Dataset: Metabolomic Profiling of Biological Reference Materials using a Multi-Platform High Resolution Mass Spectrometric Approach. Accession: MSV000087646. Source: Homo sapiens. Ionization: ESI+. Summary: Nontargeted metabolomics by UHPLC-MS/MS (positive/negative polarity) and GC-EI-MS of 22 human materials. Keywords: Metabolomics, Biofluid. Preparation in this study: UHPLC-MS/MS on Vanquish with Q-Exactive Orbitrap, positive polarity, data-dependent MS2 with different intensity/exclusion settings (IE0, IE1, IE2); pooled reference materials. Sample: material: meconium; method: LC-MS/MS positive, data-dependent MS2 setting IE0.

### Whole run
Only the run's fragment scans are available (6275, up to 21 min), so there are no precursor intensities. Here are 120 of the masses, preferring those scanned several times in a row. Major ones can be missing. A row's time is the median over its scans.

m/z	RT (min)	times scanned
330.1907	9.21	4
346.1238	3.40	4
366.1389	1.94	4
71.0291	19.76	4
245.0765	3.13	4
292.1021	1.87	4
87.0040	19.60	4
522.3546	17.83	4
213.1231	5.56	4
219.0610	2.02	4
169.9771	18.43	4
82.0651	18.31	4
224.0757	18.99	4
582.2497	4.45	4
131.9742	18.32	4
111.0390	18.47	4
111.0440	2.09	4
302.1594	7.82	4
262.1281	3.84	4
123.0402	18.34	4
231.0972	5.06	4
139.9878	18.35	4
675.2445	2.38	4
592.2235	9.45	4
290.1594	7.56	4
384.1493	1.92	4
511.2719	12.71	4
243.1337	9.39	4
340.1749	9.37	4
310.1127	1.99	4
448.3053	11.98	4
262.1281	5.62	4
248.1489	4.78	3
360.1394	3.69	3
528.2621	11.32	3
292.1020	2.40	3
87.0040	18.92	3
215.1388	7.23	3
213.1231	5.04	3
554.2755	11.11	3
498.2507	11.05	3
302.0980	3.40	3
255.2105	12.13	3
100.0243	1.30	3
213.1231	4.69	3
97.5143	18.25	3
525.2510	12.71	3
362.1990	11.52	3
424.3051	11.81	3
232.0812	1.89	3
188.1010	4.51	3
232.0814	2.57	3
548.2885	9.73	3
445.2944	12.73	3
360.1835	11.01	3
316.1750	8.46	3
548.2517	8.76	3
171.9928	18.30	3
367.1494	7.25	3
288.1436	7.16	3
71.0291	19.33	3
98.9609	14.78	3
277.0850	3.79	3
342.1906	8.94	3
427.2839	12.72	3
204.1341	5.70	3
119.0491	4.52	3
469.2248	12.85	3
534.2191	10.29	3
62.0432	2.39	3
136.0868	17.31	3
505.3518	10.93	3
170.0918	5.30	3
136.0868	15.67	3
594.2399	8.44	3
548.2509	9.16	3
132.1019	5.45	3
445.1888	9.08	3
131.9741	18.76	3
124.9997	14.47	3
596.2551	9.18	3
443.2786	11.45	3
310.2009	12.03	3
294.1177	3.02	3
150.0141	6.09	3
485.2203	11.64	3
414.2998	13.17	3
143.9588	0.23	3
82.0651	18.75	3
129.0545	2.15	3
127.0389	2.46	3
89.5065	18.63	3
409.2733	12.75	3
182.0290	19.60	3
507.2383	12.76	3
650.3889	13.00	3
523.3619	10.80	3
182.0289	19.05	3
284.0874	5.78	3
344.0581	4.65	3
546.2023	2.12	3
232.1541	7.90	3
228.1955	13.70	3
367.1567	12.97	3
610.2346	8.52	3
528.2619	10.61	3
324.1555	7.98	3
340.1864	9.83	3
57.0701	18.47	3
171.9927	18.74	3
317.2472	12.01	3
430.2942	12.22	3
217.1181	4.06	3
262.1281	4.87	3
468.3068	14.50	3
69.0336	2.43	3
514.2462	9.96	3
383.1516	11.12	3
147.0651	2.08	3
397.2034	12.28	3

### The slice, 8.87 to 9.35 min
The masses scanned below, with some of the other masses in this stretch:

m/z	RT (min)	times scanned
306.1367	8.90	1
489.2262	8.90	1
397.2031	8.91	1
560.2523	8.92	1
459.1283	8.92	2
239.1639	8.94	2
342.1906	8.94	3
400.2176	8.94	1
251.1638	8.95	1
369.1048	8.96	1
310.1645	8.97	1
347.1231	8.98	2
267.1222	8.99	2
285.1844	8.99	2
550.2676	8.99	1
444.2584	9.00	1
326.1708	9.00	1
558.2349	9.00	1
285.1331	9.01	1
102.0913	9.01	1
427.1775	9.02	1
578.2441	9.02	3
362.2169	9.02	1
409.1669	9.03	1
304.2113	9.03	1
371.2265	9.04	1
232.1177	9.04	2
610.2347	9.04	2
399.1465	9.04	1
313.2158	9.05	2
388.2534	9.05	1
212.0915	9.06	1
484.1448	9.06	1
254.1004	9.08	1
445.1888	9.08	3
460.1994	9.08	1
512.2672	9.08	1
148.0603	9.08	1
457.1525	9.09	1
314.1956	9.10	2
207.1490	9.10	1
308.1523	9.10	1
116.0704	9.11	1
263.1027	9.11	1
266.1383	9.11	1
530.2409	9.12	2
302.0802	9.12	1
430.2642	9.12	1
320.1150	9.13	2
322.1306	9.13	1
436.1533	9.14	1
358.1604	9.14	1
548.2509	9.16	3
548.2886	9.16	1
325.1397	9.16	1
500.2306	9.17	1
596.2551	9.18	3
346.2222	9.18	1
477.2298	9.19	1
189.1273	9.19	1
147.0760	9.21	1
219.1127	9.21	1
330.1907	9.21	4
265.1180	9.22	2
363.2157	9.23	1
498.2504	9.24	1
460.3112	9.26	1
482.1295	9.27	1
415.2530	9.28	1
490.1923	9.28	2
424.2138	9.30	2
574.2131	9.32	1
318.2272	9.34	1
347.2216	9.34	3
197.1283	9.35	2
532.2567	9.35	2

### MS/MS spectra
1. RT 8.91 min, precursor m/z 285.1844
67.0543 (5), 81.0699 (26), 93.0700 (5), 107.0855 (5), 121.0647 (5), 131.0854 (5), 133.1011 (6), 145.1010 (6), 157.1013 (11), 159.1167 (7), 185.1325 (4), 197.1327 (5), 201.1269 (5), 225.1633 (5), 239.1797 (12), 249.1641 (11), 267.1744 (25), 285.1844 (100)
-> The ion is C19H25O2+. Possibly formed in the source. Confidence 1.00.
Peaks:
- 285.1844 = C19H25O2+ (precursor)
- 267.1744 = C19H23O+ (H2O lost)
- 249.1641 = C19H21+ (2 H2O lost)
- 239.1797 = C18H23+ (CH2O2 lost)
- 225.1633 = C17H21+ (C2H4O2 lost)
- 201.1269 = C14H17O+ (C5H8O lost)
- 197.1327 = C15H17+ (C4H8O2 lost)
- 185.1325 = C14H17+ (C5H8O2 lost)
- 159.1167 = C12H15+ (C7H10O2 lost)
- 157.1013 = C12H13+ (C7H12O2 lost)
- 145.1010 = C11H13+ (C8H12O2 lost)
- 133.1011 = C10H13+ (C9H12O2 lost)
- 131.0854 = C10H11+ (C9H14O2 lost)
- 121.0647 = C8H9O+ (C11H16O lost)
- 107.0855 = C8H11+ (C11H14O2 lost)
- 93.0700 = C7H9+ (C12H16O2 lost)
- 81.0699 = C6H9+
- 67.0543 = C5H7+

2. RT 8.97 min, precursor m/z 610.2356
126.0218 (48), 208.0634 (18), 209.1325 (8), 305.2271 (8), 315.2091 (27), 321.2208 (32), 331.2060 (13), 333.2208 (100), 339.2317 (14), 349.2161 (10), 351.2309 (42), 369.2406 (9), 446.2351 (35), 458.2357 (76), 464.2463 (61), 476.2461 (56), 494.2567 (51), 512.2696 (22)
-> Ion C26H44NO11S2+, likely [M+H]+ of C26H43NO11S2; structure open. Confidence 0.95.
Peaks:
- 512.2696 = C26H42NO7S+ (H2O4S lost)
- 464.2463 = C25H38NO5S+
- 446.2351 = C25H36NO4S+
- 351.2309 = C24H31O2+
- 349.2161 = C24H29O2+
- 339.2317 = C23H31O2+
- 333.2208 = C24H29O+
- 331.2060 = C24H27O+
- 321.2208 = C23H29O+
- 305.2271 = C23H29+
- 209.1325 = C16H17+
- 208.0634 = C7H14NO4S+
- 126.0218 = C2H8NO3S+

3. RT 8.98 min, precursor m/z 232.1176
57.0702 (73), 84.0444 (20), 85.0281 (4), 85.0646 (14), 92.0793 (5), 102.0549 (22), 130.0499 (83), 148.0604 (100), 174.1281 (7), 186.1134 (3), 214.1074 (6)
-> Ion C10H18NO5+, likely [M+H]+ of C10H17NO5; structure open. Confidence 1.00.
Peaks:
- 214.1074 = C10H16NO4+ (H2O lost)
- 148.0604 = C5H10NO4+ (C5H8O lost)
- 130.0499 = C5H8NO3+ (C5H10O2 lost)
- 102.0549 = C4H8NO2+ (C6H10O3 lost)
- 85.0646 = C5H9O+ (C5H9NO4 lost)
- 84.0444 = C4H6NO+ (C6H12O4 lost)
- 57.0702 = C4H9+ (C6H9NO5 lost)
Ranked candidates for C10H17NO5 [M+H]+:
- CC(C)CC(=O)NC(CCC(=O)O)C(=O)O: 32%
- Glu-C5:0, CCCCC(=O)NC(CCC(=O)O)C(=O)O (in silico): 3%
- something else: 65%

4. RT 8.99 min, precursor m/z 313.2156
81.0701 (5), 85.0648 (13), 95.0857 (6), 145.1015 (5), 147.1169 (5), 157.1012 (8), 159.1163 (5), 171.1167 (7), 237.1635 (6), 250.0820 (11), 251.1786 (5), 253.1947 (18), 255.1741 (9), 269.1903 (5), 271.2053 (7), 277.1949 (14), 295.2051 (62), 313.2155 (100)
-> The ion is C21H29O2+. Confidence 1.00.
Peaks:
- 313.2155 = C21H29O2+ (precursor)
- 295.2051 = C21H27O+ (H2O lost)
- 277.1949 = C21H25+ (2 H2O lost)
- 271.2053 = C19H27O+ (C2H2O lost)
- 269.1903 = C19H25O+ (C2H4O lost)
- 255.1741 = C18H23O+ (C3H6O lost)
- 253.1947 = C19H25+ (C2H4O2 lost)
- 251.1786 = C19H23+ (C2H6O2 lost)
- 237.1635 = C18H21+ (C3H8O2 lost)
- 171.1167 = C13H15+ (C8H14O2 lost)
- 159.1163 = C12H15+ (C9H14O2 lost)
- 157.1012 = C12H13+ (C9H16O2 lost)
- 147.1169 = C11H15+ (C10H14O2 lost)
- 145.1015 = C11H13+ (C10H16O2 lost)
- 95.0857 = C7H11+
- 85.0648 = C5H9O+
- 81.0701 = C6H9+

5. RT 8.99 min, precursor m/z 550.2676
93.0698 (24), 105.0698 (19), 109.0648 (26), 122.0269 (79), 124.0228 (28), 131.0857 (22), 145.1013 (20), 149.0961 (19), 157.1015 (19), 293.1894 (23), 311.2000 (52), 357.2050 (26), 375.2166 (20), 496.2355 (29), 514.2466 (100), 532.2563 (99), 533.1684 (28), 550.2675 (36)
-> Tentative composition C25H44NO10S+. Confidence 0.69.
Peaks:
- 550.2675 = C25H44NO10S+ (precursor)
- 532.2563 = C25H42NO9S+ (H2O lost)
- 514.2466 = C25H40NO8S+ (2 H2O lost)
- 496.2355 = C25H38NO7S+ (3 H2O lost)
- 375.2166 = C22H31O5+
- 357.2050 = C22H29O4+
- 293.1894 = C21H25O+
- 157.1015 = C12H13+
- 149.0961 = C10H13O+
- 145.1013 = C11H13+
- 131.0857 = C10H11+
- 122.0269 = C3H8NO2S+
- 109.0648 = C7H9O+
- 105.0698 = C8H9+
- 93.0698 = C7H9+

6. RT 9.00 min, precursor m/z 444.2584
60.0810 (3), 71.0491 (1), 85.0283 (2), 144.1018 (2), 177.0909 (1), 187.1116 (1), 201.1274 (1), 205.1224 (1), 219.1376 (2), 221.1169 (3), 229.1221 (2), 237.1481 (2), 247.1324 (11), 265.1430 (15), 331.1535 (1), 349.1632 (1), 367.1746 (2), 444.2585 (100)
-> Tentative composition C22H38NO8+. Confidence 0.76.
Peaks:
- 444.2585 = C22H38NO8+ (precursor)
- 367.1746 = C19H27O7+
- 349.1632 = C19H25O6+
- 331.1535 = C19H23O5+
- 265.1430 = C15H21O4+ (C7H17NO4 lost)
- 237.1481 = C14H21O3+
- 229.1221 = C15H17O2+
- 221.1169 = C13H17O3+
- 219.1376 = C14H19O2+
- 205.1224 = C13H17O2+
- 201.1274 = C14H17O+
- 187.1116 = C13H15O+
- 177.0909 = C11H13O2+
- 144.1018 = C7H14NO2+
- 85.0283 = C4H5O2+
- 71.0491 = C4H7O+
- 60.0810 = C3H10N+

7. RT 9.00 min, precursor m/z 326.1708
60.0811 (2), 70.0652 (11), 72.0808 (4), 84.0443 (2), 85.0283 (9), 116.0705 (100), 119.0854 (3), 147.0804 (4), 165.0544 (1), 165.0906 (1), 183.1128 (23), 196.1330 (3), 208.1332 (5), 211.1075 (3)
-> The ion is C15H24N3O5+. Confidence 0.97.
Peaks:
- 208.1332 = C12H18NO2+ (C3H6N2O3 lost)
- 183.1128 = C9H15N2O2+ (C6H9NO3 lost)
- 116.0705 = C5H10NO2+
- 85.0283 = C4H5O2+
- 70.0652 = C4H8N+
Ranked candidates:
- Glu-Val-Pro, CC(C)C(NC(=O)C(N)CCC(=O)O)C(=O)N1CCCC1C(=O)O as [M+H-H2O]+: 10%
- CC(C)C(NC(=O)C1CCC(=O)N1)C(=O)N1CCCC1C(=O)O as [M+H]+ (in silico): 7%
- something else: 83%

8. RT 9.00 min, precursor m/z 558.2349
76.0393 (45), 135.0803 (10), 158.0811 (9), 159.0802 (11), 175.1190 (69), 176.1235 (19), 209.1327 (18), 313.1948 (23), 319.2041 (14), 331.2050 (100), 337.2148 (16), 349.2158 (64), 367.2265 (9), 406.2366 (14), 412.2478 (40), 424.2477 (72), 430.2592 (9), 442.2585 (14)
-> Small ions: 158.0811 C7H12NO3+, 135.0803 C9H11O+, 76.0393 C2H6NO2+.

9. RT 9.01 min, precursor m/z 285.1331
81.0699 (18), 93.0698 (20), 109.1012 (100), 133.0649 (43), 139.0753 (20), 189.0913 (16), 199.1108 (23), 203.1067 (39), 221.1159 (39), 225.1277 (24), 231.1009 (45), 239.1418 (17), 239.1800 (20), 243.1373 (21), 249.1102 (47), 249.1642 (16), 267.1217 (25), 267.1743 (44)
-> Tentative composition C14H21O6+. Confidence 0.88.
Peaks:
- 267.1217 = C14H19O5+ (H2O lost)
- 231.1009 = C14H15O3+ (3 H2O lost)
- 203.1067 = C13H15O2+
- 189.0913 = C12H13O2+
- 139.0753 = C8H11O2+ (C6H10O4 lost)
- 133.0649 = C9H9O+ (C5H12O5 lost)
- 109.1012 = C8H13+ (C6H8O6 lost)
- 93.0698 = C7H9+ (C7H12O6 lost)
- 81.0699 = C6H9+

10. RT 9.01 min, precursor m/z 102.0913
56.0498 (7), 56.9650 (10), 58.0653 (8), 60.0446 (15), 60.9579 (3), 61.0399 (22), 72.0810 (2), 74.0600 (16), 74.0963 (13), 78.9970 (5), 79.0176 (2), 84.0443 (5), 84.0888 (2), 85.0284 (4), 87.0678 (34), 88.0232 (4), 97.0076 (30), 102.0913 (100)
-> The ion is C5H12NO+. Confidence 1.00.
Peaks:
- 102.0913 = C5H12NO+ (precursor)
- 74.0963 = C4H12N+ (CO lost)
- 74.0600 = C3H8NO+ (C2H4 lost)
- 72.0810 = C4H10N+ (CH2O lost)
- 60.0446 = C2H6NO+ (C3H6 lost)
- 58.0653 = C3H8N+ (C2H4O lost)
- 56.0498 = C3H6N+ (C2H6O lost)

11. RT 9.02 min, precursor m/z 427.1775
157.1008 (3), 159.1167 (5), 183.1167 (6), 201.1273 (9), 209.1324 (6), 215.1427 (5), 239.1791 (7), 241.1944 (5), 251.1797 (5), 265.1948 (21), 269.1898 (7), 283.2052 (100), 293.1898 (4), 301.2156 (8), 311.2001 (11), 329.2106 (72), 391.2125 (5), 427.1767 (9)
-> Tentative composition C21H31O7S+. This ion alone may not settle the call. Confidence 0.86.
Peaks:
- 427.1767 = C21H31O7S+ (precursor)
- 329.2106 = C21H29O3+ (H2O4S lost)
- 301.2156 = C20H29O2+ (CH2O5S lost)
- 283.2052 = C20H27O+ (CH4O6S lost)
- 269.1898 = C19H25O+ (C2H6O6S lost)
- 265.1948 = C20H25+
- 251.1797 = C19H23+
- 241.1944 = C18H25+ (C3H6O7S lost)
- 239.1791 = C18H23+ (C3H8O7S lost)
- 215.1427 = C15H19O+
- 209.1324 = C16H17+
- 201.1273 = C14H17O+
- 183.1167 = C14H15+
- 159.1167 = C12H15+

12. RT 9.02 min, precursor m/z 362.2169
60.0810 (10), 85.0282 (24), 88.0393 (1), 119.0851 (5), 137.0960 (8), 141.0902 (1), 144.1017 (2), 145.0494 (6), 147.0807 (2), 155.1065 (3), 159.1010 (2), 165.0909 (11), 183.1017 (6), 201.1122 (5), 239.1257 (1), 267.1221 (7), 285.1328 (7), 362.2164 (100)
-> Tentatively the lipid CAR 10:1;O3 (C17H31NO7, [M+H]+). Confidence 0.51.
Peaks:
- 362.2164 = C17H32NO7+ (precursor)
- 285.1328 = C14H21O6+
- 267.1221 = C14H19O5+
- 201.1122 = C10H17O4+ (C7H15NO3 lost)
- 183.1017 = C10H15O3+ (C7H17NO4 lost)
- 165.0909 = C10H13O2+
- 159.1010 = C8H15O3+
- 155.1065 = C9H15O2+
- 147.0807 = C10H11O+
- 145.0494 = C6H9O4+
- 144.1017 = C7H14NO2+
- 141.0902 = C8H13O2+
- 137.0960 = C9H13O+
- 119.0851 = C9H11+
- 88.0393 = C3H6NO2+
- 85.0282 = C4H5O2+
- 60.0810 = C3H10N+

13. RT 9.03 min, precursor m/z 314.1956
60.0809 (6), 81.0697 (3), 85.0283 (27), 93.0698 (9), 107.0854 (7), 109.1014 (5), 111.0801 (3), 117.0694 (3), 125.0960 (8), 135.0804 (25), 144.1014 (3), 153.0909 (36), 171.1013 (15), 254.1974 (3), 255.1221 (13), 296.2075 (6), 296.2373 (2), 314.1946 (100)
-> Fragments are those of a acylcarnitine. Mass fits CAR 9:2;O, C16H27NO5, as [M+H]+.
Peaks:
- 314.1946 = C16H28NO5+ (precursor)
- 255.1221 = C13H19O5+ (C3H9N lost)
- 171.1013 = C9H15O3+ (C7H13NO2 lost)
- 153.0909 = C9H13O2+ (C7H15NO3 lost)
- 144.1014 = C7H14NO2+ (C9H14O3 lost)
- 135.0804 = C9H11O+ (C7H17NO4 lost)
- 125.0960 = C8H13O+ (C8H15NO4 lost)
- 117.0694 = C9H9+
- 111.0801 = C7H11O+
- 109.1014 = C8H13+
- 107.0854 = C8H11+
- 93.0698 = C7H9+
- 85.0283 = C4H5O2+
- 81.0697 = C6H9+
- 60.0809 = C3H10N+

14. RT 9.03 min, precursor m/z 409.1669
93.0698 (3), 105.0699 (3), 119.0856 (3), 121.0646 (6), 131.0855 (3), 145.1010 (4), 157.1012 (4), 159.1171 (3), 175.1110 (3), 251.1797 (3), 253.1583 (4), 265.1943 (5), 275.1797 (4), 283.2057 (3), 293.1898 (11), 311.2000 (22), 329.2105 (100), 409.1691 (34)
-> Tentative composition C21H29O6S+. Confidence 0.53.
Peaks:
- 409.1691 = C21H29O6S+ (precursor)
- 329.2105 = C21H29O3+ (SO3 lost)
- 311.2000 = C21H27O2+ (H2O4S lost)
- 265.1943 = C20H25+ (CH4O6S lost)
- 253.1583 = C18H21O+ (C3H8O5S lost)
- 157.1012 = C12H13+
- 121.0646 = C8H9O+

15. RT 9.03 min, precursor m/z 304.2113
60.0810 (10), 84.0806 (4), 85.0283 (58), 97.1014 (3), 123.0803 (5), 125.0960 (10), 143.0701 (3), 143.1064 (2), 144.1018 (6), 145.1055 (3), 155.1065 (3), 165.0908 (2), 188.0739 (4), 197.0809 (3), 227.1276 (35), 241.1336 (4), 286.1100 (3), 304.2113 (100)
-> Lipid: CAR 8:0;O (C15H29NO5, [M+H]+).
Peaks:
- 304.2113 = C15H30NO5+ (precursor)
- 227.1276 = C12H19O4+
- 155.1065 = C9H15O2+ (C6H15NO3 lost)
- 144.1018 = C7H14NO2+ (C8H16O3 lost)
- 143.1064 = C8H15O2+ (C7H15NO3 lost)
- 143.0701 = C7H11O3+ (C8H19NO2 lost)
- 125.0960 = C8H13O+ (C7H17NO4 lost)
- 123.0803 = C8H11O+
- 97.1014 = C7H13+
- 85.0283 = C4H5O2+
- 84.0806 = C5H10N+
- 60.0810 = C3H10N+

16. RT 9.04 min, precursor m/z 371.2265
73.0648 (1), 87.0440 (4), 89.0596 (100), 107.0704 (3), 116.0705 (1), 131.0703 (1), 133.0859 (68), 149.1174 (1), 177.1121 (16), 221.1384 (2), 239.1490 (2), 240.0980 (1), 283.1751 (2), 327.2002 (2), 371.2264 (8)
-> Octaethylene glycol, OCCOCCOCCOCCOCCOCCOCCOCCO; C16H34O9, [M+H]+. No standard was run. Confidence 0.92. Likely class: Organooxygen compounds.
Peaks:
- 371.2264 = C16H35O9+ (precursor)
- 177.1121 = C8H17O4+ (*CCOCCOCCOCCO)
- 133.0859 = C6H13O3+ (*CCOCCOCCO)
- 89.0596 = C4H9O2+ (*CCOCCO)
Ranked candidates for C16H34O9 [M+H]+:
- Octaethylene glycol, OCCOCCOCCOCCOCCOCCOCCOCCO: 92%
- something else: 8%

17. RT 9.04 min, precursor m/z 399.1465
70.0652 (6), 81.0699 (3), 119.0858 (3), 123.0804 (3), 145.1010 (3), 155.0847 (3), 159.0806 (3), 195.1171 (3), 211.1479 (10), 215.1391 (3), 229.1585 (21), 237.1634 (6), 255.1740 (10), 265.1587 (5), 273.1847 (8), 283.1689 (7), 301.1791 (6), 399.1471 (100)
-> Small ions: 145.1010 C11H13+, 123.0804 C8H11O+, 119.0858 C9H11+, 81.0699 C6H9+, 70.0652 C4H8N+. Commonly read as 70.0652 (proline immonium), though other structures fit. Formula candidates: C22H24ClN2O3+, score 0.10.

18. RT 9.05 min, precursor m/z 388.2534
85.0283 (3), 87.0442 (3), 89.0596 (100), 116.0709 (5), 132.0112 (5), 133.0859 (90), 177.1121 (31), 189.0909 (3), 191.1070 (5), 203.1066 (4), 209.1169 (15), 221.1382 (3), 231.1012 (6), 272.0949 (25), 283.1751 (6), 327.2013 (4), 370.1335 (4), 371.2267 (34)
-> Appears at about the same time as scan 16, and the two masses fit one molecule, C16H34O9, as [M+H]+ there and [M+NH4]+ here. Likely Octaethylene glycol, OCCOCCOCCOCCOCCOCCOCCOCCO (C16H34O9, [M+NH4]+). Confidence 0.87.
Peaks:
- 371.2267 = C16H35O9+ (NH3 lost)
- 327.2013 = C14H31O8+ (*OCCOCCOCCOCCOCCOCCOCCO)
- 283.1751 = C12H27O7+ (*OCCOCCOCCOCCOCCOCCO)
- 209.1169 = C12H17O3+
- 191.1070 = C12H15O2+
- 177.1121 = C8H17O4+ (*CCOCCOCCOCCO)
- 133.0859 = C6H13O3+ (*CCOCCOCCO)
- 89.0596 = C4H9O2+ (*CCOCCO)
Ranked candidates for C16H34O9 [M+NH4]+:
- Octaethylene glycol, OCCOCCOCCOCCOCCOCCOCCOCCO: 87%
- something else: 13%

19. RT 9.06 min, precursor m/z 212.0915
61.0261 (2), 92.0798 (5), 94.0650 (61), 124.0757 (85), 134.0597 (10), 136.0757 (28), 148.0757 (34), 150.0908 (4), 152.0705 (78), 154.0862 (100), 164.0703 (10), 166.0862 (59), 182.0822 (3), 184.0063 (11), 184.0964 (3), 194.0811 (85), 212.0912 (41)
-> Ion C10H14NO4+, likely [M+H]+ of C10H13NO4; structure open. Confidence 0.96.
Peaks:
- 212.0912 = C10H14NO4+ (precursor)
- 194.0811 = C10H12NO3+ (H2O lost)
- 166.0862 = C9H12NO2+ (CH2O2 lost)
- 164.0703 = C9H10NO2+ (CH4O2 lost)
- 154.0862 = C8H12NO2+ (C2H2O2 lost)
- 152.0705 = C8H10NO2+ (C2H4O2 lost)
- 150.0908 = C9H12NO+ (CH2O3 lost)
- 148.0757 = C9H10NO+ (CH2O2 + H2O lost)
- 136.0757 = C8H10NO+ (C2H4O3 lost)
- 134.0597 = C8H8NO+ (C2H6O3 lost)
- 124.0757 = C7H10NO+ (C3H4O3 lost)
- 94.0650 = C6H8N+ (C4H6O4 lost)

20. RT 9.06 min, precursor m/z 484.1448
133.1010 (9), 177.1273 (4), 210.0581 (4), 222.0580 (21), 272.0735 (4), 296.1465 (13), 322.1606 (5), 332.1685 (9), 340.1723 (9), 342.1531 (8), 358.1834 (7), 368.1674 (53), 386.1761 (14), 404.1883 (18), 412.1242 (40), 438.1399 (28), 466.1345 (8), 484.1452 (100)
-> Precursor loses H2O to 466.1345, CH2O2 to 438.1399, SO3 to 404.1883. Small ions: 133.1010 C10H13+.

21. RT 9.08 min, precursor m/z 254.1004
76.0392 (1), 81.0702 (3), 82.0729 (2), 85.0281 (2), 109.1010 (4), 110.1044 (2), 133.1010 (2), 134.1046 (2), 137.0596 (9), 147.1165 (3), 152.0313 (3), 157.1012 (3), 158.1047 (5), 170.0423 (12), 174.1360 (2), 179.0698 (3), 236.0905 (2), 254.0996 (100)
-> Elutes with scan 3, and the two masses fit one molecule, C10H17NO5, as [M+H]+ there and [M+Na]+ here. That would make the ion C10H17NNaO5+.
Peaks:
- 254.0996 = C10H17NNaO5+ (precursor)
- 179.0698 = C10H11O3+
- 170.0423 = C5H9NNaO4+ (C5H8O lost)
- 152.0313 = C5H7NNaO3+ (C5H10O2 lost)
- 137.0596 = C8H9O2+
- 133.1010 = C10H13+
- 109.1010 = C8H13+ (C2H4NNaO5 lost)
- 85.0281 = C4H5O2+ (C6H12NNaO3 lost)
- 81.0702 = C6H9+ (C4H8NNaO5 lost)
- 76.0392 = C2H6NO2+ (C8H11NaO3 lost)

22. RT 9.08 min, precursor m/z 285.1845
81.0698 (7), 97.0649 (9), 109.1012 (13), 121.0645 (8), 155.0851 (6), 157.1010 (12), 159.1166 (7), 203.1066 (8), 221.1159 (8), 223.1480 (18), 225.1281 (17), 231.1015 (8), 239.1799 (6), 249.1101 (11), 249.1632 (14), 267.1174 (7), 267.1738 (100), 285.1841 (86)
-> The ion is C19H25O2+. Confidence 1.00.
Peaks:
- 285.1841 = C19H25O2+ (precursor)
- 267.1738 = C19H23O+ (H2O lost)
- 249.1632 = C19H21+ (2 H2O lost)
- 239.1799 = C18H23+ (CH2O2 lost)
- 225.1281 = C16H17O+ (C3H8O lost)
- 223.1480 = C17H19+ (C2H6O2 lost)
- 203.1066 = C13H15O2+ (C6H10 lost)
- 159.1166 = C12H15+ (C7H10O2 lost)
- 157.1010 = C12H13+ (C7H12O2 lost)
- 155.0851 = C12H11+ (C7H14O2 lost)
- 121.0645 = C8H9O+ (C11H16O lost)
- 109.1012 = C8H13+ (C11H12O2 lost)
- 97.0649 = C6H9O+ (C13H16O lost)
- 81.0698 = C6H9+

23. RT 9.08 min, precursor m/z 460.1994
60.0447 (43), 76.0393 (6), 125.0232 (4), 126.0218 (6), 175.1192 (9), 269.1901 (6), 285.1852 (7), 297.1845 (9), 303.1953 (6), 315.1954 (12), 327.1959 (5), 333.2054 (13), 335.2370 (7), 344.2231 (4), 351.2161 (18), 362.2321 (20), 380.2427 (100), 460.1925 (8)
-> Tentative composition C21H34NO8S+. Confidence 0.55.
Peaks:
- 380.2427 = C21H34NO5+ (SO3 lost)
- 362.2321 = C21H32NO4+ (H2O4S lost)
- 351.2161 = C20H31O5+ (CH3NO3S lost)
- 333.2054 = C20H29O4+ (CH5NO4S lost)
- 315.1954 = C20H27O3+
- 303.1953 = C19H27O3+ (C2H7NO5S lost)
- 297.1845 = C20H25O2+
- 285.1852 = C19H25O2+
- 269.1901 = C19H25O+
- 126.0218 = C2H8NO3S+
- 125.0232 = C6H5O3+
- 76.0393 = C2H6NO2+
- 60.0447 = C2H6NO+

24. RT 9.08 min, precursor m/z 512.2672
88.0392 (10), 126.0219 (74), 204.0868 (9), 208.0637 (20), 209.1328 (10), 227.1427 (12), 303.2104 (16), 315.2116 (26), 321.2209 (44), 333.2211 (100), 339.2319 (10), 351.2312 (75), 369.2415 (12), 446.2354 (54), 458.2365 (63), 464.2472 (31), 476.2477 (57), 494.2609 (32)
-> Ion C26H42NO7S+, likely [M+H]+ of C26H41NO7S; structure open. Confidence 0.70.
Peaks:
- 476.2477 = C26H38NO5S+ (2 H2O lost)
- 464.2472 = C25H38NO5S+ (CH4O2 lost)
- 458.2365 = C26H36NO4S+ (3 H2O lost)
- 446.2354 = C25H36NO4S+
- 369.2415 = C24H33O3+
- 351.2312 = C24H31O2+
- 339.2319 = C23H31O2+
- 333.2211 = C24H29O+
- 321.2209 = C23H29O+
- 315.2116 = C24H27+
- 303.2104 = C23H27+
- 227.1427 = C16H19O+
- 209.1328 = C16H17+
- 208.0637 = C7H14NO4S+
- 204.0868 = C8H14NO5+
- 126.0219 = C2H8NO3S+
- 88.0392 = C3H6NO2+

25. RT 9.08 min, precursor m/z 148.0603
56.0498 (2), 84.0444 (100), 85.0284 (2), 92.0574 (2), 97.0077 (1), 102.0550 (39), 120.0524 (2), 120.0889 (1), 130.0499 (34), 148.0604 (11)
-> [M+H]+, C5H9NO4, C(N)(CCC(=O)O)C(=O)O, glutamic acid [level 2].
Peaks:
- 148.0604 = C5H10NO4+ (precursor)
- 130.0499 = C5H8NO3+ (H2O lost)
- 102.0550 = C4H8NO2+ (CH2O2 lost)
- 85.0284 = C4H5O2+ (CH5NO2 lost)
- 84.0444 = C4H6NO+ (CH2O2 + H2O lost)
- 56.0498 = C3H6N+ (C2H4O4 lost)

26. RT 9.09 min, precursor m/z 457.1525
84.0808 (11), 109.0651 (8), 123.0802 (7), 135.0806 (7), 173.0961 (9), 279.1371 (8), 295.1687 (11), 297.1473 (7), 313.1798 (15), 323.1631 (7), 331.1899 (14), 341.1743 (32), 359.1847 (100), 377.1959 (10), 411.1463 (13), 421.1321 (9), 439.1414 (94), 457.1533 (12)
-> Precursor loses H2O to 439.1414, CH2O2 to 411.1463, SO3 to 377.1959. Small ions: 135.0806 C9H11O+, 123.0802 C8H11O+, 109.0651 C7H9O+, 84.0808 C5H10N+.

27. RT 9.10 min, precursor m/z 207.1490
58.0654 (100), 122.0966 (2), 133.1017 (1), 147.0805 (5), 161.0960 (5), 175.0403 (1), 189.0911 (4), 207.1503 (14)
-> Tentatively Norlidocaine, CCNCC(=O)Nc1c(C)cccc1C (C12H18N2O, [M+H]+). Confidence 0.58.
Peaks:
- 207.1503 = C12H19N2O+ (precursor)
- 161.0960 = C11H13O+ (CH6N2 lost)
- 147.0805 = C10H11O+ (C2H8N2 lost)
- 58.0654 = C3H8N+ (C9H11NO lost)
Ranked candidates for C12H18N2O [M+H]+:
- Norlidocaine, CCNCC(=O)Nc1c(C)cccc1C: 58%
- something else: 42%

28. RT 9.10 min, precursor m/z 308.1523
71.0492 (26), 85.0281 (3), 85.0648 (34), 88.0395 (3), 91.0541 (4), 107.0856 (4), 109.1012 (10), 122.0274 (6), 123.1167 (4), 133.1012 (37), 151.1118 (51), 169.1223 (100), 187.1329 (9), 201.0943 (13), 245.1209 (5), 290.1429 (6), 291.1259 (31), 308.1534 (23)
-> The ion is C13H26NO5S+. Confidence 0.98.
Peaks:
- 308.1534 = C13H26NO5S+ (precursor)
- 291.1259 = C13H23O5S+ (NH3 lost)
- 290.1429 = C13H24NO4S+ (H2O lost)
- 245.1209 = C12H21O3S+ (CH5NO2 lost)
- 201.0943 = C10H17O2S+ (C3H9NO3 lost)
- 187.1329 = C10H19O3+ (C3H7NO2S lost)
- 169.1223 = C10H17O2+ (C3H9NO3S lost)
- 151.1118 = C10H15O+
- 133.1012 = C10H13+
- 122.0274 = C3H8NO2S+ (C10H18O3 lost)
- 109.1012 = C8H13+ (C5H13NO5S lost)
- 107.0856 = C8H11+
- 91.0541 = C7H7+
- 85.0648 = C5H9O+
- 71.0492 = C4H7O+

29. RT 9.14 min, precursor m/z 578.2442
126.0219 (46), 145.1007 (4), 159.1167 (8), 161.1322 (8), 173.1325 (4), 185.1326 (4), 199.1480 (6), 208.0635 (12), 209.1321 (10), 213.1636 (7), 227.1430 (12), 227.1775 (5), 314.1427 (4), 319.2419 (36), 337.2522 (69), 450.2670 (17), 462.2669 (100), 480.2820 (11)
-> The ion is C26H44NO9S2+. Confidence 1.00.
Peaks:
- 450.2670 = C25H40NO4S+ (CH4O5S lost)
- 337.2522 = C24H33O+
- 319.2419 = C24H31+
- 314.1427 = C15H24NO4S+
- 227.1430 = C16H19O+
- 213.1636 = C16H21+
- 209.1321 = C16H17+
- 208.0635 = C7H14NO4S+
- 199.1480 = C15H19+
- 161.1322 = C12H17+
- 159.1167 = C12H15+
- 145.1007 = C11H13+
- 126.0219 = C2H8NO3S+

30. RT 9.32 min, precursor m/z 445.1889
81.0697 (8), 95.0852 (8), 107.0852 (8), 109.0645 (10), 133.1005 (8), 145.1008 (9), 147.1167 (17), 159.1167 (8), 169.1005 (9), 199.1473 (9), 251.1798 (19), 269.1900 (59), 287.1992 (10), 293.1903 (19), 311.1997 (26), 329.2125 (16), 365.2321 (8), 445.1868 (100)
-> Precursor loses SO3 to 365.2321. Small ions: 169.1005 C13H13+, 159.1167 C12H15+, 147.1167 C11H15+, 145.1008 C11H13+, 133.1005 C10H13+, 109.0645 C7H9O+, 107.0852 C8H11+, 95.0852 C7H11+, 81.0697 C6H9+.

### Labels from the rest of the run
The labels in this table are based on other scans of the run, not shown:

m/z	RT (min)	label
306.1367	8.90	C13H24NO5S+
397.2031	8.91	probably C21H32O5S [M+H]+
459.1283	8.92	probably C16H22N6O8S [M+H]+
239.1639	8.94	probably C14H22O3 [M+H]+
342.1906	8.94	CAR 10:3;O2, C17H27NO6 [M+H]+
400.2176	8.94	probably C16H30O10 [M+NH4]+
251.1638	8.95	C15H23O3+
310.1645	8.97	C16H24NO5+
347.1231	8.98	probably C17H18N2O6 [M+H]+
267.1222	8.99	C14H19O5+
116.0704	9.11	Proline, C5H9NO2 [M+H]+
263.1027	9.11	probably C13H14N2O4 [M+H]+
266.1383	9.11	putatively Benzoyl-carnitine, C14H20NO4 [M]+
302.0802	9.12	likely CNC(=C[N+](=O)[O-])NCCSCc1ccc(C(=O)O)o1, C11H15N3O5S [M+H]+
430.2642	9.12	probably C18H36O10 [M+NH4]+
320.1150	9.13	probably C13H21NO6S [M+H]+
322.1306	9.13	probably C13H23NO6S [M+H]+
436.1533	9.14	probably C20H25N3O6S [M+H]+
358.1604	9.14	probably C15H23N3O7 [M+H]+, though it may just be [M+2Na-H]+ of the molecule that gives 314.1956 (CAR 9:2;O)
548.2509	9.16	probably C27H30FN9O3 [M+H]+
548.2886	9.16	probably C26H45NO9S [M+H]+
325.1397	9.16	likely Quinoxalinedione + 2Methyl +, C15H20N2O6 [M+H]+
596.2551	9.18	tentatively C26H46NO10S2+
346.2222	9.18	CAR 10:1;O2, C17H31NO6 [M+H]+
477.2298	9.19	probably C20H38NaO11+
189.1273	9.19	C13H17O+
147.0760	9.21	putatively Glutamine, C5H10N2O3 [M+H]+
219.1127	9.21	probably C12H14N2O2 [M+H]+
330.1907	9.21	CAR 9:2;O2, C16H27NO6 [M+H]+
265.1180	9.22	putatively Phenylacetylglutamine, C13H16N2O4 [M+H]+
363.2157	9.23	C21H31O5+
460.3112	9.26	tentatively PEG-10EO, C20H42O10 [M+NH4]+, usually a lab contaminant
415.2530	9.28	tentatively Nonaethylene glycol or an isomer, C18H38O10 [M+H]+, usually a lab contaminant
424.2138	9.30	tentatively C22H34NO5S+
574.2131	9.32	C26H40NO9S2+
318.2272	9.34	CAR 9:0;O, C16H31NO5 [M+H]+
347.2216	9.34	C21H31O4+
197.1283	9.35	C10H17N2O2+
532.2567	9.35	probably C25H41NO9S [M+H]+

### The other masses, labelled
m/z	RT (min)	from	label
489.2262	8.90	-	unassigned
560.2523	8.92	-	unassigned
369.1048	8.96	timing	probably [M+Na]+ of the molecule that gives 347.1231 (C17H18N2O6)
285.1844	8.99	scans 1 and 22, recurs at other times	C19H25O2+ (perhaps background, or a peak's tail)
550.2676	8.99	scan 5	tentatively C25H44NO10S+
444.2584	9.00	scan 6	tentatively C22H38NO8+
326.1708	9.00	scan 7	C15H24N3O5+
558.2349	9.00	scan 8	unassigned
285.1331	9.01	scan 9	tentatively C14H21O6+
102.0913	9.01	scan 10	C5H12NO+
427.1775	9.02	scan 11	tentatively C21H31O7S+
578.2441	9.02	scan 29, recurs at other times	C26H44NO9S2+ (perhaps background, or a peak's tail)
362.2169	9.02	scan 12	tentatively CAR 10:1;O3, C17H31NO7 [M+H]+
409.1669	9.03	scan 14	tentatively C21H29O6S+
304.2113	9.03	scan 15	CAR 8:0;O, C15H29NO5 [M+H]+
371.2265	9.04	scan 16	Octaethylene glycol, C16H34O9 [M+H]+, usually a lab contaminant
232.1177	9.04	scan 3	probably C10H17NO5 [M+H]+
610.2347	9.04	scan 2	probably C26H43NO11S2 [M+H]+
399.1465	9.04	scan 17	unassigned
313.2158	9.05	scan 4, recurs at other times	C21H29O2+ (perhaps background, or a peak's tail)
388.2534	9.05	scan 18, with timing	probably [M+NH4]+ of the molecule that gives 371.2265 (Octaethylene glycol), usually a lab contaminant
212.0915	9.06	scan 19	probably C10H13NO4 [M+H]+
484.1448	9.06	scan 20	unassigned
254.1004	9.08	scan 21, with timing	probably [M+Na]+ of the molecule that gives 232.1177 (C10H17NO5)
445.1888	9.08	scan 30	unassigned
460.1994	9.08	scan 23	tentatively C21H34NO8S+
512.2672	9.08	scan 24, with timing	probably [M+H-2H2O]+ of the molecule that gives 548.2886 (C26H45NO9S)
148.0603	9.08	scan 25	putatively glutamic acid, C5H9NO4 [M+H]+
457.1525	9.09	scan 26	unassigned
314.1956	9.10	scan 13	CAR 9:2;O, C16H27NO5 [M+H]+
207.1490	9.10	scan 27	tentatively Norlidocaine, C12H18N2O [M+H]+
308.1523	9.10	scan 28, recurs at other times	C13H26NO5S+ (perhaps background, or a peak's tail)
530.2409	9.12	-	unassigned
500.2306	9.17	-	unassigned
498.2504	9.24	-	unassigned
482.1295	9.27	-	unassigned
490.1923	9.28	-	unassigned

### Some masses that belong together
- At 8.98 min, 2 masses probably come from one molecule, C17H18N2O6: 347.1231 [M+H]+ and 369.1048 [M+Na]+.
- At 9.04 min, 2 masses probably come from one molecule, Octaethylene glycol (C16H34O9), usually a lab contaminant: 371.2265 [M+H]+ and 388.2534 [M+NH4]+.
- At 9.04 min, 2 masses probably come from one molecule, C10H17NO5: 232.1177 [M+H]+ and 254.1004 [M+Na]+.
- At 9.16 min, 2 masses probably come from one molecule, C26H45NO9S: 548.2886 [M+H]+ and 512.2672 [M+H-2H2O]+.